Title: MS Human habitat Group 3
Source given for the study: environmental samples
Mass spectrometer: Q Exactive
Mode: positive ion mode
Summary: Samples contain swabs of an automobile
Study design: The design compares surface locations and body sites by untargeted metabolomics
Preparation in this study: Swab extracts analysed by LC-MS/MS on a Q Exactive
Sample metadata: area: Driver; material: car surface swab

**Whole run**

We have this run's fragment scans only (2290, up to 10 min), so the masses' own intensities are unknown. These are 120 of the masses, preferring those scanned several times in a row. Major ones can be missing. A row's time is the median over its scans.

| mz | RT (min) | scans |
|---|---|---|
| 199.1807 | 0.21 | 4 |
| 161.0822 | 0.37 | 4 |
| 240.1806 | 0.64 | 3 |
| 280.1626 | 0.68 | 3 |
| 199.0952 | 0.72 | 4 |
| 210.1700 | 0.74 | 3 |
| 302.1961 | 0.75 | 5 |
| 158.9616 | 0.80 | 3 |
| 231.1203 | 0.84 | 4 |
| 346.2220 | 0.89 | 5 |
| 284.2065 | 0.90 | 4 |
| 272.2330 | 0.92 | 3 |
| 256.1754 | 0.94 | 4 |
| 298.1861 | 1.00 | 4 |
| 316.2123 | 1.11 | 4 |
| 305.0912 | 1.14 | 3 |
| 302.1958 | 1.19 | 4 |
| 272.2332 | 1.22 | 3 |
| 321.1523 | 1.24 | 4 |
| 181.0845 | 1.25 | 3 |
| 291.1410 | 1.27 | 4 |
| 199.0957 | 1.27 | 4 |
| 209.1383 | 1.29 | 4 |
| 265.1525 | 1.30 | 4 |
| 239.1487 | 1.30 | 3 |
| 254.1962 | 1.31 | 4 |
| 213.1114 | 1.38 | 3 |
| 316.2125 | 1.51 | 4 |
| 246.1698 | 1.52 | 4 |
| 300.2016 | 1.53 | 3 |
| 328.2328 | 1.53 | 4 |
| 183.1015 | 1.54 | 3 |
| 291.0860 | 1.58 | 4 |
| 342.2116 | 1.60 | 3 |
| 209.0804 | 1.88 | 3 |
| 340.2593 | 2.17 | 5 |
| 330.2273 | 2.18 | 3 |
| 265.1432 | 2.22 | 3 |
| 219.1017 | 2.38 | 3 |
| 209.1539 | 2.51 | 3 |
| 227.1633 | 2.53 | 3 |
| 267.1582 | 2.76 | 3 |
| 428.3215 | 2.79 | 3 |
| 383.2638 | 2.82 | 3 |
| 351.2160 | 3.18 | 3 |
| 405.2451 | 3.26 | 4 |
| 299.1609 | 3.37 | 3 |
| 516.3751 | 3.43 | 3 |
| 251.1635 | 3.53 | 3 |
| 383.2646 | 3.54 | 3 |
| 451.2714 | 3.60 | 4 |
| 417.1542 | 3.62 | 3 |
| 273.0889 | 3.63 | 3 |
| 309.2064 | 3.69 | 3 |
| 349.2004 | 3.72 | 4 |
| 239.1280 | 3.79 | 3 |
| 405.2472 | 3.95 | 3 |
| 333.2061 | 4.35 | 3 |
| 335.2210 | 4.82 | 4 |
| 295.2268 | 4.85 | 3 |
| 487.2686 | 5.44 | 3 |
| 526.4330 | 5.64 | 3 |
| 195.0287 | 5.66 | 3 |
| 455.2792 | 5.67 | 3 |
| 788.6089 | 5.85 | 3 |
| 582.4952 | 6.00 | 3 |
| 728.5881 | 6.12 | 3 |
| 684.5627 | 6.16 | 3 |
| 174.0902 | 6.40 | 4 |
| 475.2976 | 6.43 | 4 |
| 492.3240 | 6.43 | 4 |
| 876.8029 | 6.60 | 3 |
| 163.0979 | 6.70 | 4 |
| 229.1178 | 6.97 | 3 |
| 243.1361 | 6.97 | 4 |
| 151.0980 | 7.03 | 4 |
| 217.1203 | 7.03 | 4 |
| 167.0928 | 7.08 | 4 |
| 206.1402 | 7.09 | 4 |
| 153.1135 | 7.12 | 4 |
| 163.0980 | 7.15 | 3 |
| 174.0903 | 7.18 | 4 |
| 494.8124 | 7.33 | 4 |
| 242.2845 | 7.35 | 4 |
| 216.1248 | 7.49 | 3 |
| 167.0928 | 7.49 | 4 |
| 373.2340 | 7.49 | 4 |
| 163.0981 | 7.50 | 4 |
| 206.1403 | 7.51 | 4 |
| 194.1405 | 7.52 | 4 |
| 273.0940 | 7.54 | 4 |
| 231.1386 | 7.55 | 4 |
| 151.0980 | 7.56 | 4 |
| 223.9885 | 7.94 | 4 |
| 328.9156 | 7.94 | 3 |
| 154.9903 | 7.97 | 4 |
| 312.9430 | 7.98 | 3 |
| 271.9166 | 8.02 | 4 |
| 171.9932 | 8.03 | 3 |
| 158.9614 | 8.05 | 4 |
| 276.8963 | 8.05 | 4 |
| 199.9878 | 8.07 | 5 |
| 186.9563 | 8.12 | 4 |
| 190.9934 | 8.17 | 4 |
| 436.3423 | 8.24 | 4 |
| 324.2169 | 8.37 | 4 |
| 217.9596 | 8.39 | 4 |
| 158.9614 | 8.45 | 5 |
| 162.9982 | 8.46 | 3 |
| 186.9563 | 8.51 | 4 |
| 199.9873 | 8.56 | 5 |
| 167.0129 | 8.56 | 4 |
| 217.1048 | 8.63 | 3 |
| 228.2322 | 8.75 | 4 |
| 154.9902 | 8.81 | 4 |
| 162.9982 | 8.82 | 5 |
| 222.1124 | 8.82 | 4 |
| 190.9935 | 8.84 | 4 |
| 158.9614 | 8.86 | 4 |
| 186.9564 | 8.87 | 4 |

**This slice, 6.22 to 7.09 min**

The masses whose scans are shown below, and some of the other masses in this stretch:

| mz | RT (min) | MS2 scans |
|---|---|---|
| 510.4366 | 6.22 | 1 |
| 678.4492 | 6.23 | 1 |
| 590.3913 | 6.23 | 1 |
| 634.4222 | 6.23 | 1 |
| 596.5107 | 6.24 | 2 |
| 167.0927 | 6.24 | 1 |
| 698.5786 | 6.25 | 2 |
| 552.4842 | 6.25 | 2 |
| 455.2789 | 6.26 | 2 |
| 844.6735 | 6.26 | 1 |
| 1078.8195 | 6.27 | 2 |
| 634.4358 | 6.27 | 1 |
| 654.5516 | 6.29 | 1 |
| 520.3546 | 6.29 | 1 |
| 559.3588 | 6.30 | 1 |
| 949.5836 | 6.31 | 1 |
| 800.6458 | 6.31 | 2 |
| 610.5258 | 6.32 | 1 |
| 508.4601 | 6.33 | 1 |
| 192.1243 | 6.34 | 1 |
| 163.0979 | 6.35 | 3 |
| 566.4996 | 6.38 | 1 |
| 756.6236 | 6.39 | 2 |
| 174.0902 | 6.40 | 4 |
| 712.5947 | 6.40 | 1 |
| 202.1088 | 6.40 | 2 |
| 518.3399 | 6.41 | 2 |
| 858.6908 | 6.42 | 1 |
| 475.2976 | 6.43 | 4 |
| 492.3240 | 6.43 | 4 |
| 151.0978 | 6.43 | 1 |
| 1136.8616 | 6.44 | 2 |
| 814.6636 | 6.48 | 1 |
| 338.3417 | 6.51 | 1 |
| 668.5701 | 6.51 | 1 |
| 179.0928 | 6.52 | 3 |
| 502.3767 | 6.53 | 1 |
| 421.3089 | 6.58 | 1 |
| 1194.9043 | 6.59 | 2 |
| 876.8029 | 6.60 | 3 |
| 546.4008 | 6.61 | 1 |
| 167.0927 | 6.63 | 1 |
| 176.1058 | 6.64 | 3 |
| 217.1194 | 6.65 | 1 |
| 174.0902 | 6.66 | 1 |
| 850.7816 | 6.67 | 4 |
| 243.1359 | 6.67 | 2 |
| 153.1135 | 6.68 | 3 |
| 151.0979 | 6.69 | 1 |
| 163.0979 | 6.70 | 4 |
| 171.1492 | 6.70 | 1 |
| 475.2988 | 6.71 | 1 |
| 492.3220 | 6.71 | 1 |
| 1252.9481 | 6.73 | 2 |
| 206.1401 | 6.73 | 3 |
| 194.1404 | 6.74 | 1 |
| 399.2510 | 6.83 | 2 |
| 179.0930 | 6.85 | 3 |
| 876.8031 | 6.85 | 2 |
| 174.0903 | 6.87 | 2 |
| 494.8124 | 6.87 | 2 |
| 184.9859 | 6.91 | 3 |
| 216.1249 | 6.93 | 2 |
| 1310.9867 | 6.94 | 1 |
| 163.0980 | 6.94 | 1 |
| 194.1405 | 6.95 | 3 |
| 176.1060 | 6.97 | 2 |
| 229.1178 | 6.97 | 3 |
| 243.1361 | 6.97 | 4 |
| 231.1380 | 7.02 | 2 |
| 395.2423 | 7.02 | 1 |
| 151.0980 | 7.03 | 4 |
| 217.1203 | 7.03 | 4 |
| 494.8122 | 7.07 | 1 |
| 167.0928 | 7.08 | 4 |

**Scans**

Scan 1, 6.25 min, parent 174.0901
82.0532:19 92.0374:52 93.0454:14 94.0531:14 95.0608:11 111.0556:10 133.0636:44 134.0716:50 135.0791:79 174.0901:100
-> Fragments with one fitting formula: 134.0716 C7H8N3+, 95.0608 C5H7N2+. No formula scored well. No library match.

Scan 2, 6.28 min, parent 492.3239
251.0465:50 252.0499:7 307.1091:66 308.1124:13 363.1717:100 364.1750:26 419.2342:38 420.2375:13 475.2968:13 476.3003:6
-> Tentatively bis(2,4-ditert-butylphenyl) hydrogen phosphate, CC(C)(C)c1ccc(OP(=O)(O)Oc2ccc(C(C)(C)C)cc2C(C)(C)C)c(C(C)(C)C)c1 (C28H43O4P, [M+NH4]+). Class: Organic phosphoric acids and derivatives.
Assigned peaks:
  m/z 475.2968 C28H44O4P+
  m/z 419.2342 C24H36O4P+
  m/z 363.1717 C20H28O4P+
  m/z 307.1091 C16H20O4P+
  m/z 251.0465 C12H12O4P+
Ranked candidates for C28H43O4P [M+NH4]+:
  bis(2,4-ditert-butylphenyl) hydrogen phosphate, CC(C)(C)c1ccc(OP(=O)(O)Oc2ccc(C(C)(C)C)cc2C(C)(C)C)c(C(C)(C)C)c1 (64%)
  bis(2,6-ditert-butylphenyl) hydrogen phosphate, CC(C)(C)c1cccc(C(C)(C)C)c1OP(=O)(O)Oc1c(C(C)(C)C)cccc1C(C)(C)C (4%)
  bis(3,5-ditert-butylphenyl) hydrogen phosphate, CC(C)(C)c1cc(OP(=O)(O)Oc2cc(C(C)(C)C)cc(C(C)(C)C)c2)cc(C(C)(C)C)c1 (3%)
  none of these (29%)

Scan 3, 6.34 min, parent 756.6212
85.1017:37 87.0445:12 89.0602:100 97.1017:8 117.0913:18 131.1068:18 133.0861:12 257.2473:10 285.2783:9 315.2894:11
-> Ion C40H86NO11+, likely [M+NH4]+ of C40H82O11; structure open.
Assigned peaks:
  m/z 315.2894 C19H39O3+
  m/z 285.2783 C18H37O2+
  m/z 257.2473 C16H33O2+
  m/z 131.1068 C7H15O2+
  m/z 117.0913 C6H13O2+
  m/z 97.1017 C7H13+
  m/z 87.0445 C4H7O2+
  m/z 85.1017 C6H13+
Ranked candidates for C40H82O11 [M+NH4]+:
  CCCCCCCCCCCCCCOCCOCCOCCOCCOCCOCCOCCOCCOCCOCCOCCCCCC (in silico) (5%)
  CCCCCCCCCCCCCCOCC(C)OCC(C)OCC(C)OCC(C)OCC(C)OCC(C)OCCOCCOCCOCCO (5%)
  none of these (90%)

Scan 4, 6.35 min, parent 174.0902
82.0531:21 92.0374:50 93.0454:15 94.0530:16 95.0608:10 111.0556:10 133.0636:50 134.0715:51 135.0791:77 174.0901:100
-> Fragments with one fitting formula: 134.0715 C7H8N3+. No formula scored well. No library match.

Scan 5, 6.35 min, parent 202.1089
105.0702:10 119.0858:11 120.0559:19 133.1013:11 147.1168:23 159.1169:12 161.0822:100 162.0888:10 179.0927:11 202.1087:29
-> Best ion formula, uncertain: C10H12N5+.
Assigned peaks:
  m/z 202.1087 C10H12N5+ (precursor)
  m/z 161.0822 C8H9N4+
  m/z 120.0559 C6H6N3+

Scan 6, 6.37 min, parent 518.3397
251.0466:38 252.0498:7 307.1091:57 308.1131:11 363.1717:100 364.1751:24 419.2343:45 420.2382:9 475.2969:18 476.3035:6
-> Best ion formula, uncertain: C30H49NO4P+.
Assigned peaks:
  m/z 475.2969 C28H44O4P+
  m/z 419.2343 C24H36O4P+
  m/z 363.1717 C20H28O4P+
  m/z 307.1091 C16H20O4P+
  m/z 251.0466 C12H12O4P+

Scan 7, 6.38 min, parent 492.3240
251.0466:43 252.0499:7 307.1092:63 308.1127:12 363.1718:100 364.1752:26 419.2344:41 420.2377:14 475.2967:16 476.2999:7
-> Tentatively bis(2,4-ditert-butylphenyl) hydrogen phosphate, CC(C)(C)c1ccc(OP(=O)(O)Oc2ccc(C(C)(C)C)cc2C(C)(C)C)c(C(C)(C)C)c1 (C28H43O4P, [M+NH4]+). Class: Organic phosphoric acids and derivatives.
Assigned peaks:
  m/z 475.2967 C28H44O4P+
  m/z 419.2344 C24H36O4P+
  m/z 363.1718 C20H28O4P+
  m/z 307.1092 C16H20O4P+
  m/z 251.0466 C12H12O4P+
Ranked candidates for C28H43O4P [M+NH4]+:
  bis(2,4-ditert-butylphenyl) hydrogen phosphate, CC(C)(C)c1ccc(OP(=O)(O)Oc2ccc(C(C)(C)C)cc2C(C)(C)C)c(C(C)(C)C)c1 (64%)
  bis(2,6-ditert-butylphenyl) hydrogen phosphate, CC(C)(C)c1cccc(C(C)(C)C)c1OP(=O)(O)Oc1c(C(C)(C)C)cccc1C(C)(C)C (4%)
  bis(3,5-ditert-butylphenyl) hydrogen phosphate, CC(C)(C)c1cc(OP(=O)(O)Oc2cc(C(C)(C)C)cc(C(C)(C)C)c2)cc(C(C)(C)C)c1 (3%)
  none of these (29%)

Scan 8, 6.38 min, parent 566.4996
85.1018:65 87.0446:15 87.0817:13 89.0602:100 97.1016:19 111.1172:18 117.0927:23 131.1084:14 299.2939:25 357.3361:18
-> [M+NH4]+ of C31H64O7; a weak lead is CCCCCCCCCCCCCCCOCC(C)OCC(C)OCC(C)OCC(C)OCCOCCO or something close to it. Class: Organooxygen compounds.
Assigned peaks:
  m/z 299.2939 C19H39O2+
  m/z 111.1172 C8H15+
  m/z 97.1016 C7H13+
  m/z 87.0446 C4H7O2+
  m/z 85.1018 C6H13+
Ranked candidates for C31H64O7 [M+NH4]+:
  CCCCCCCCCCCCCCCOCC(C)OCC(C)OCC(C)OCC(C)OCCOCCO (21%)
  none of these (79%)

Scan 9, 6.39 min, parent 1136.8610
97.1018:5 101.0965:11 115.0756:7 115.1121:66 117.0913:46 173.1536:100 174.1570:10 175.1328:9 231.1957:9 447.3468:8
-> Fragments with one fitting formula: 117.0913 C6H13O2+, 115.1121 C7H15O+, 115.0756 C6H11O2+, 101.0965 C6H13O+. No formula scored well. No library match.

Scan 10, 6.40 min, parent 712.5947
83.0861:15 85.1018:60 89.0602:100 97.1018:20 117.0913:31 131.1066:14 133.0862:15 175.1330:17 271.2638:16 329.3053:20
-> Ion C38H82NO10+, likely [M+NH4]+ of C38H78O10; structure open.
Assigned peaks:
  m/z 329.3053 C20H41O3+
  m/z 271.2638 C17H35O2+
  m/z 175.1330 C9H19O3+
  m/z 131.1066 C7H15O2+
  m/z 117.0913 C6H13O2+
  m/z 97.1018 C7H13+
  m/z 85.1018 C6H13+
  m/z 83.0861 C6H11+
Ranked candidates for C38H78O10 [M+NH4]+:
  CCCCCCCCCCCCCCOCCOCCOCCOC(C)COC(C)COC(C)COC(C)COC(C)COC(C)CO (in silico) (8%)
  CCCCCCCCCCCCCCOCC(C)OCC(C)OCC(C)OCC(C)OCC(C)OCC(C)OCCOCCOCCO (6%)
  none of these (86%)

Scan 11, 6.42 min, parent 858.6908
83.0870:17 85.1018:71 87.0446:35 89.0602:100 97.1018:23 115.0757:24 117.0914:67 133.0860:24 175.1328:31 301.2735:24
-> Ion C45H96NO13+, likely [M+NH4]+ of C45H92O13; structure open. Class: Organooxygen compounds.
Assigned peaks:
  m/z 301.2735 C18H37O3+
  m/z 175.1328 C9H19O3+
  m/z 117.0914 C6H13O2+
  m/z 115.0757 C6H11O2+
  m/z 97.1018 C7H13+
  m/z 87.0446 C4H7O2+
  m/z 85.1018 C6H13+

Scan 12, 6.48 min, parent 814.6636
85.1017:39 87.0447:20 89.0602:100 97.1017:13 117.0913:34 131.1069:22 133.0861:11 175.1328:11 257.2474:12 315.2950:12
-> [M+NH4]+ of C43H88O12; a weak lead is CCCCCCCCCCCCCCCCCCOCCOCCOCCCCCOCCOCCOCCOCCOCCOCCOCCOCCO or something close to it.
Assigned peaks:
  m/z 257.2474 C16H33O2+
  m/z 175.1328 C9H19O3+
  m/z 131.1069 C7H15O2+
  m/z 117.0913 C6H13O2+
  m/z 97.1017 C7H13+
  m/z 87.0447 C4H7O2+
  m/z 85.1017 C6H13+

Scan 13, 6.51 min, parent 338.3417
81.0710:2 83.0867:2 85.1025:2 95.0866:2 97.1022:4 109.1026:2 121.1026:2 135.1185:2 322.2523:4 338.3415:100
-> Composition C22H44NO+; not identified further.

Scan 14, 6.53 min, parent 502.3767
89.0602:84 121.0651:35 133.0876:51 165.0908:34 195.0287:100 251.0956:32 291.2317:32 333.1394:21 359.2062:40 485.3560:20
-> Fragments with one fitting formula: 121.0651 C8H9O+, 89.0602 C4H9O2+. No formula scored well. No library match.

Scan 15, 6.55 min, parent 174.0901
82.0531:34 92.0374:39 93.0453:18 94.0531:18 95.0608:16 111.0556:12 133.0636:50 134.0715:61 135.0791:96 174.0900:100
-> Fragments with one fitting formula: 134.0715 C7H8N3+. No formula scored well. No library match.

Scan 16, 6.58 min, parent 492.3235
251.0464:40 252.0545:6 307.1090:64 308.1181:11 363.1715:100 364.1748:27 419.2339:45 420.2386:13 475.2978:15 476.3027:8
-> Tentatively bis(2,4-ditert-butylphenyl) hydrogen phosphate, CC(C)(C)c1ccc(OP(=O)(O)Oc2ccc(C(C)(C)C)cc2C(C)(C)C)c(C(C)(C)C)c1 (C28H43O4P, [M+NH4]+). Class: Organic phosphoric acids and derivatives.
Assigned peaks:
  m/z 475.2978 C28H44O4P+
  m/z 419.2339 C24H36O4P+
  m/z 363.1715 C20H28O4P+
  m/z 308.1181 C16H21O4P+•
  m/z 307.1090 C16H20O4P+
  m/z 251.0464 C12H12O4P+
Ranked candidates for C28H43O4P [M+NH4]+:
  bis(2,4-ditert-butylphenyl) hydrogen phosphate, CC(C)(C)c1ccc(OP(=O)(O)Oc2ccc(C(C)(C)C)cc2C(C)(C)C)c(C(C)(C)C)c1 (63%)
  bis(2,6-ditert-butylphenyl) hydrogen phosphate, CC(C)(C)c1cccc(C(C)(C)C)c1OP(=O)(O)Oc1c(C(C)(C)C)cccc1C(C)(C)C (4%)
  bis(3,5-ditert-butylphenyl) hydrogen phosphate, CC(C)(C)c1cc(OP(=O)(O)Oc2cc(C(C)(C)C)cc(C(C)(C)C)c2)cc(C(C)(C)C)c1 (3%)
  none of these (30%)

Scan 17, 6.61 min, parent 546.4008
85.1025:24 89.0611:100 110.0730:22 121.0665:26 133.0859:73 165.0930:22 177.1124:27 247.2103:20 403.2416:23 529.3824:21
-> Composition C29H56NO8+; not identified further. A better scan would help confirm this.

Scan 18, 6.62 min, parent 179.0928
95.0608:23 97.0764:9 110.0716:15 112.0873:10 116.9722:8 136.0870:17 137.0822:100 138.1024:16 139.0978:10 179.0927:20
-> Ion C8H11N4O+, likely [M+H]+ of C8H10N4O; structure open.
Assigned peaks:
  m/z 179.0927 C8H11N4O+ (precursor)
  m/z 137.0822 C6H9N4+
  m/z 136.0870 C7H10N3+
  m/z 112.0873 C5H10N3+
  m/z 110.0716 C5H8N3+
  m/z 97.0764 C5H9N2+
  m/z 95.0608 C5H7N2+

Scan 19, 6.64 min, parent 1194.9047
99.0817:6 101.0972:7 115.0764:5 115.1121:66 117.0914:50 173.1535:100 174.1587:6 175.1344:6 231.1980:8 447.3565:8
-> Fragments with one fitting formula: 117.0914 C6H13O2+, 115.1121 C7H15O+. No formula scored well. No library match.

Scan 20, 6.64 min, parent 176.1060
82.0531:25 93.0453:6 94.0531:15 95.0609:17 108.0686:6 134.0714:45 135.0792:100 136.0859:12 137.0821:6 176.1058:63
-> Fragments with one fitting formula: 137.0821 C6H9N4+, 134.0714 C7H8N3+. No formula scored well. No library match.

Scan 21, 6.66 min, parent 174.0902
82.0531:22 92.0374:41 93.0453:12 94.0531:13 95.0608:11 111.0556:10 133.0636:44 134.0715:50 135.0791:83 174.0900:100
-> Fragments with one fitting formula: 134.0715 C7H8N3+. No formula scored well. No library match.

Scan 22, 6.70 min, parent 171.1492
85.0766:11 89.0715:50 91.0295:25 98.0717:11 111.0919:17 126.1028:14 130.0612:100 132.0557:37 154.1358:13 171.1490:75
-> Best ion formula, uncertain: C9H19N2O+. The call may need more than this one scan.

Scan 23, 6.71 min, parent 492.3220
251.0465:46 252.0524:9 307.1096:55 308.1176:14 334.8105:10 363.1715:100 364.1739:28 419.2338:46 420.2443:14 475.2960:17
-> Tentatively bis(2,4-ditert-butylphenyl) hydrogen phosphate, CC(C)(C)c1ccc(OP(=O)(O)Oc2ccc(C(C)(C)C)cc2C(C)(C)C)c(C(C)(C)C)c1 (C28H43O4P, [M+NH4]+). Class: Organic phosphoric acids and derivatives.
Assigned peaks:
  m/z 475.2960 C28H44O4P+
  m/z 420.2443 C24H37O4P+•
  m/z 419.2338 C24H36O4P+
  m/z 363.1715 C20H28O4P+
  m/z 308.1176 C16H21O4P+•
  m/z 307.1096 C16H20O4P+
  m/z 251.0465 C12H12O4P+
Ranked candidates for C28H43O4P [M+NH4]+:
  bis(2,4-ditert-butylphenyl) hydrogen phosphate, CC(C)(C)c1ccc(OP(=O)(O)Oc2ccc(C(C)(C)C)cc2C(C)(C)C)c(C(C)(C)C)c1 (63%)
  bis(2,6-ditert-butylphenyl) hydrogen phosphate, CC(C)(C)c1cccc(C(C)(C)C)c1OP(=O)(O)Oc1c(C(C)(C)C)cccc1C(C)(C)C (4%)
  bis(3,5-ditert-butylphenyl) hydrogen phosphate, CC(C)(C)c1cc(OP(=O)(O)Oc2cc(C(C)(C)C)cc(C(C)(C)C)c2)cc(C(C)(C)C)c1 (3%)
  none of these (30%)

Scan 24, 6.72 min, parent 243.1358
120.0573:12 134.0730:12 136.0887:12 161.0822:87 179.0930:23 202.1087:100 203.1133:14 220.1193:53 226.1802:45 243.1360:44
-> Composition C12H15N6+; not identified further. This ion alone may not settle the call.

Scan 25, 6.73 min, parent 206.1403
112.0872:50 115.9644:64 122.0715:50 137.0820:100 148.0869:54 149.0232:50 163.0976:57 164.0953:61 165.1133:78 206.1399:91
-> Best ion formula, uncertain: C10H16N5+.
Assigned peaks:
  m/z 206.1399 C10H16N5+ (precursor)
  m/z 165.1133 C8H13N4+
  m/z 163.0976 C8H11N4+
  m/z 148.0869 C8H10N3+
  m/z 137.0820 C6H9N4+
  m/z 122.0715 C6H8N3+
  m/z 112.0872 C5H10N3+

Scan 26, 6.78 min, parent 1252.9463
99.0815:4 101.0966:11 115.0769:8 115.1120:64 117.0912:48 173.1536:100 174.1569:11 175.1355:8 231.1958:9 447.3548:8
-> Fragments with one fitting formula: 117.0912 C6H13O2+, 115.1120 C7H15O+, 101.0966 C6H13O+. No formula scored well. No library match.

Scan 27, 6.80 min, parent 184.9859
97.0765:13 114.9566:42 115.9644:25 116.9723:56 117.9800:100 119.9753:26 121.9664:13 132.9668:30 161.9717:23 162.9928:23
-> Likely inorganic or metal-containing ion.

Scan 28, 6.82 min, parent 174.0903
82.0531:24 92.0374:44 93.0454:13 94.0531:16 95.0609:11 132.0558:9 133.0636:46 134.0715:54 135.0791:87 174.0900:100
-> Fragments with one fitting formula: 134.0715 C7H8N3+, 132.0558 C7H6N3+. No formula scored well. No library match.

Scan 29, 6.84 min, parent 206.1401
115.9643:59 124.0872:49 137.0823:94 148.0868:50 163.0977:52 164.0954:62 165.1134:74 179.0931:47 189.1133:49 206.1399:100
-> Best ion formula, uncertain: C10H16N5+.
Assigned peaks:
  m/z 206.1399 C10H16N5+ (precursor)
  m/z 189.1133 C10H13N4+
  m/z 165.1134 C8H13N4+
  m/z 163.0977 C8H11N4+
  m/z 148.0868 C8H10N3+
  m/z 137.0823 C6H9N4+
  m/z 124.0872 C6H10N3+

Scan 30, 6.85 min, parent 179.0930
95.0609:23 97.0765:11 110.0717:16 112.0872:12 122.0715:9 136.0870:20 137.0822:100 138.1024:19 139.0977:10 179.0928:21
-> Ion C8H11N4O+, likely [M+H]+ of C8H10N4O; structure open.
Assigned peaks:
  m/z 179.0928 C8H11N4O+ (precursor)
  m/z 137.0822 C6H9N4+
  m/z 136.0870 C7H10N3+
  m/z 122.0715 C6H8N3+
  m/z 112.0872 C5H10N3+
  m/z 110.0717 C5H8N3+
  m/z 97.0765 C5H9N2+
  m/z 95.0609 C5H7N2+

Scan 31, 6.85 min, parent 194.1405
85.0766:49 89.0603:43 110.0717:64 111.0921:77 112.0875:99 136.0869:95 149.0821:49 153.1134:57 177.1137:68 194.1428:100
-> Mass differences fit NH3 to 177.1137, C2H7N to 149.0821. Tentative formulas, best first: C9H16N5+ 0.82. Under C9H16N5+: fragment formulas: 153.1134 C7H13N4+, 149.0821 C7H9N4+, 136.0869 C7H10N3+, 112.0875 C5H10N3+, 111.0921 C6H11N2+, 110.0717 C5H8N3+, 85.0766 C4H9N2+. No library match.

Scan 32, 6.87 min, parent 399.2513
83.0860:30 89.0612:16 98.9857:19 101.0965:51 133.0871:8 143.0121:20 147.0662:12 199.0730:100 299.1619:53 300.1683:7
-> Fragments with one fitting formula: 101.0965 C6H13O+, 83.0860 C6H11+. No formula scored well. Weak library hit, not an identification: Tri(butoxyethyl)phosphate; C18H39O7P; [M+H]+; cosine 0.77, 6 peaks.

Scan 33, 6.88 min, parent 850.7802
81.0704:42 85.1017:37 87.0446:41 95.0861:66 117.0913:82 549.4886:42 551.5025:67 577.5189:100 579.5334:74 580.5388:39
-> Best ion formula, uncertain: C53H102NO6+. The selected precursor is its M+2 isotope peak.

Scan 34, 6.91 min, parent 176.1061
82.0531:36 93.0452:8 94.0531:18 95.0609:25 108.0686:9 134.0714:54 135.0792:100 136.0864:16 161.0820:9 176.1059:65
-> Fragments with one fitting formula: 136.0864 C7H10N3+, 134.0714 C7H8N3+. No formula scored well. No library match.

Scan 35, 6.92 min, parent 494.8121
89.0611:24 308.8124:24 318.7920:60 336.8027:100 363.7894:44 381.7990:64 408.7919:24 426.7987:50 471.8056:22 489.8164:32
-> Likely inorganic or metal-containing ion.

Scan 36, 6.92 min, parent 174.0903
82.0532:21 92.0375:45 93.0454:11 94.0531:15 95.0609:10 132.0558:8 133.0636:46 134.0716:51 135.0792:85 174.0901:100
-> Fragments with one fitting formula: 134.0716 C7H8N3+, 132.0558 C7H6N3+. No formula scored well. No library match.

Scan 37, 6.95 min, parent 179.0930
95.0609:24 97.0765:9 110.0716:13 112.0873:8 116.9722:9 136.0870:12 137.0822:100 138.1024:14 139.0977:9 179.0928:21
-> Ion C8H11N4O+, likely [M+H]+ of C8H10N4O; structure open.
Assigned peaks:
  m/z 179.0928 C8H11N4O+ (precursor)
  m/z 137.0822 C6H9N4+
  m/z 136.0870 C7H10N3+
  m/z 112.0873 C5H10N3+
  m/z 110.0716 C5H8N3+
  m/z 97.0765 C5H9N2+
  m/z 95.0609 C5H7N2+

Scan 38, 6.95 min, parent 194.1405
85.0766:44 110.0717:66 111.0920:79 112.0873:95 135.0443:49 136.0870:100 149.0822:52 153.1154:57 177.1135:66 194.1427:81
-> Mass differences fit NH3 to 177.1135, C2H7N to 149.0822. Tentative formulas, best first: C9H16N5+ 0.77. Under C9H16N5+: fragment formulas: 149.0822 C7H9N4+, 136.0870 C7H10N3+, 112.0873 C5H10N3+, 111.0920 C6H11N2+, 110.0717 C5H8N3+, 85.0766 C4H9N2+. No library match.

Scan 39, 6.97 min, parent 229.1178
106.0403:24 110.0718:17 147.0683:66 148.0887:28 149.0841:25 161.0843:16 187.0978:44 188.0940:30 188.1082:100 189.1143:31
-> No formula scored well. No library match.

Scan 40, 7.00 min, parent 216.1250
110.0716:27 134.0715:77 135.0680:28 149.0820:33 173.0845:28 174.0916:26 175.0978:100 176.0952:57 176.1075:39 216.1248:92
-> Best ion formula, uncertain: C11H14N5+. The call may need more than this one scan.

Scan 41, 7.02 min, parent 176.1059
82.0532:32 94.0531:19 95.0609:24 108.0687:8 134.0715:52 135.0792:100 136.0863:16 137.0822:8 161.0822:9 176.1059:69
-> Fragments with one fitting formula: 161.0822 C8H9N4+, 137.0822 C6H9N4+, 136.0863 C7H10N3+, 134.0715 C7H8N3+. No formula scored well. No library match.

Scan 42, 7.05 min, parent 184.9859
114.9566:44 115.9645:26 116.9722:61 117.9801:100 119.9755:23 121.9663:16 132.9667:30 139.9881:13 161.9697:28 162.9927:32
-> Likely inorganic or metal-containing ion.

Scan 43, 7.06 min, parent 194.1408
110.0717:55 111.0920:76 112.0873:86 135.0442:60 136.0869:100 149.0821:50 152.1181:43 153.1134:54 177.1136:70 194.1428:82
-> Mass differences fit NH3 to 177.1136, C2H7N to 149.0821. Tentative formulas, best first: C9H16N5+ 0.65. Under C9H16N5+: fragments: 153.1134 C7H13N4+, 152.1181 C8H14N3+, 149.0821 C7H9N4+, 136.0869 C7H10N3+, 112.0873 C5H10N3+, 111.0920 C6H11N2+, 110.0717 C5H8N3+. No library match.

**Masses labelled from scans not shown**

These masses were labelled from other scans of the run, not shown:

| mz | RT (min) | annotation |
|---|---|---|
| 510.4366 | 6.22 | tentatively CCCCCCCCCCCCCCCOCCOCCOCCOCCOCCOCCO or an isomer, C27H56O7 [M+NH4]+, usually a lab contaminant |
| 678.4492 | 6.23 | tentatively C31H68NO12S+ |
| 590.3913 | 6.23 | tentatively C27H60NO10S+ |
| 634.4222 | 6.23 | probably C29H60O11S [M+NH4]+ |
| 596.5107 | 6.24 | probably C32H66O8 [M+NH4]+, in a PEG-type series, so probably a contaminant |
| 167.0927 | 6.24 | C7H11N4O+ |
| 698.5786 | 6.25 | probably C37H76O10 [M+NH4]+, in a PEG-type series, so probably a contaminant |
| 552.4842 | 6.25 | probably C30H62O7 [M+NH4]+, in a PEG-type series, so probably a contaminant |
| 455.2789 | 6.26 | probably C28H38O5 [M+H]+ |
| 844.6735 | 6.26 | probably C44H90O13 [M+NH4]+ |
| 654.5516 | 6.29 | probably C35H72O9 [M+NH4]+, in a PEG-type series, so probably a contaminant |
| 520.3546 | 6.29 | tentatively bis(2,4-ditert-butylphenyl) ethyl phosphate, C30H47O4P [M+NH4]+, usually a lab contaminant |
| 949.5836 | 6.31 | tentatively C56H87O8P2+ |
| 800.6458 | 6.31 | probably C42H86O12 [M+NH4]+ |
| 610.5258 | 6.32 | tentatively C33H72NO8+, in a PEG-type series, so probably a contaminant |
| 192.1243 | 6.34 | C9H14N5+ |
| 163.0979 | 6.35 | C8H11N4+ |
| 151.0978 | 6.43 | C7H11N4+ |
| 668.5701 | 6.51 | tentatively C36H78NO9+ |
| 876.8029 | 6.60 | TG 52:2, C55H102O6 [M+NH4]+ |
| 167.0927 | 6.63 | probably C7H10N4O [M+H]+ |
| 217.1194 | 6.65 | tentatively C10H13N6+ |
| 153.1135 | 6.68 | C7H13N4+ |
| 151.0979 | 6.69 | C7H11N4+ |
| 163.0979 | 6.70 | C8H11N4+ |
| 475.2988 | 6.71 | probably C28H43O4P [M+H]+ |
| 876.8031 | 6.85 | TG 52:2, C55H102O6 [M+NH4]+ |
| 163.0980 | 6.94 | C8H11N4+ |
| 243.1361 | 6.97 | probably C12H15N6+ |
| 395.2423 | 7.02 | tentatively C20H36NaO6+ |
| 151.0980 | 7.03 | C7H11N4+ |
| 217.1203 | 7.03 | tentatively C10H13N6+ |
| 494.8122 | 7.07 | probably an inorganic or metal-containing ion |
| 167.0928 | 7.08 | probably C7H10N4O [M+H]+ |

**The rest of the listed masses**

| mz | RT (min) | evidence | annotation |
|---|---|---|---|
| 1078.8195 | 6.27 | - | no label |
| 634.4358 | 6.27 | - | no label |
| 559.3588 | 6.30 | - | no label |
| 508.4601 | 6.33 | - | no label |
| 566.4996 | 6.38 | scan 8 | tentatively CCCCCCCCCCCCCCCOCC(C)OCC(C)OCC(C)OCC(C)OCCOCCO or an isomer, C31H64O7 [M+NH4]+, usually a lab contaminant |
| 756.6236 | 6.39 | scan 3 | probably C40H82O11 [M+NH4]+ |
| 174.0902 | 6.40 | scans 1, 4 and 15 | no label |
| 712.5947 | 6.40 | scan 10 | probably C38H78O10 [M+NH4]+ |
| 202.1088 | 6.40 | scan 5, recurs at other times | tentatively C10H12N5+ (perhaps background, or a peak's tail) |
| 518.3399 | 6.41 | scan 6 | tentatively C30H49NO4P+ |
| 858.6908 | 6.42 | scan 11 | probably C45H92O13 [M+NH4]+ |
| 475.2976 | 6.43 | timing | probably [M+H]+ of the molecule that gives 492.3240 (C28H43O4P), usually a lab contaminant |
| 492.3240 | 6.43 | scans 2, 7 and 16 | tentatively bis(2,4-ditert-butylphenyl) hydrogen phosphate, C28H43O4P [M+NH4]+, usually a lab contaminant |
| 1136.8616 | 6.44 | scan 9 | no label |
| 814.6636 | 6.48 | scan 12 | tentatively CCCCCCCCCCCCCCCCCCOCCOCCOCCCCCOCCOCCOCCOCCOCCOCCOCCOCCO or an isomer, C43H88O12 [M+NH4]+, usually a lab contaminant |
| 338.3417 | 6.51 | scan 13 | probably C22H44NO+ |
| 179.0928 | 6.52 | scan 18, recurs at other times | probably C8H10N4O [M+H]+ (perhaps background, or a peak's tail) |
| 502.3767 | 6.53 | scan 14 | no label |
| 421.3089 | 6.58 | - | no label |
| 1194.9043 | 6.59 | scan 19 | no label |
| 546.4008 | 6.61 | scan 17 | probably C29H56NO8+ |
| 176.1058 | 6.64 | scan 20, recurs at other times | no label (perhaps background, or a peak's tail) |
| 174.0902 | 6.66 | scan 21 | no label |
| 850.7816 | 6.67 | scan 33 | perhaps an isotope peak of C53H102NO6+ |
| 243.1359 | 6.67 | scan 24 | probably C12H15N6+ |
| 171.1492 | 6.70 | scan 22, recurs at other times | tentatively C9H19N2O+ (perhaps background, or a peak's tail) |
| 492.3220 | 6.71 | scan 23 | tentatively bis(2,4-ditert-butylphenyl) hydrogen phosphate, C28H43O4P [M+NH4]+, usually a lab contaminant |
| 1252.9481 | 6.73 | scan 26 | no label |
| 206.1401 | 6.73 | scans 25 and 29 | tentatively C10H16N5+ |
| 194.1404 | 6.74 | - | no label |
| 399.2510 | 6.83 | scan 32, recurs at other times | no label (perhaps background, or a peak's tail) |
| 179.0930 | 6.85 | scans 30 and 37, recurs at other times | probably C8H10N4O [M+H]+ (perhaps background, or a peak's tail) |
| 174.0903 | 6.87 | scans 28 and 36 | no label |
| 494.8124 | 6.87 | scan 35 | probably an inorganic or metal-containing ion |
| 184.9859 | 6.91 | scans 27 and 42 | probably an inorganic or metal-containing ion |
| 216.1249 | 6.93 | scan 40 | tentatively C11H14N5+ |
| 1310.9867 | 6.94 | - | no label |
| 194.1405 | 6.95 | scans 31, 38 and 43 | no label |
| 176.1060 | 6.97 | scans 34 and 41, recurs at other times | no label (perhaps background, or a peak's tail) |
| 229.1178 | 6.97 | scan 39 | no label |
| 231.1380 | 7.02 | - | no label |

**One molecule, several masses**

- At 6.43 min, 2 masses probably come from one molecule, tentatively bis(2,4-ditert-butylphenyl) hydrogen phosphate (C28H43O4P), usually a lab contaminant: 492.3240 [M+NH4]+ and 475.2976 [M+H]+.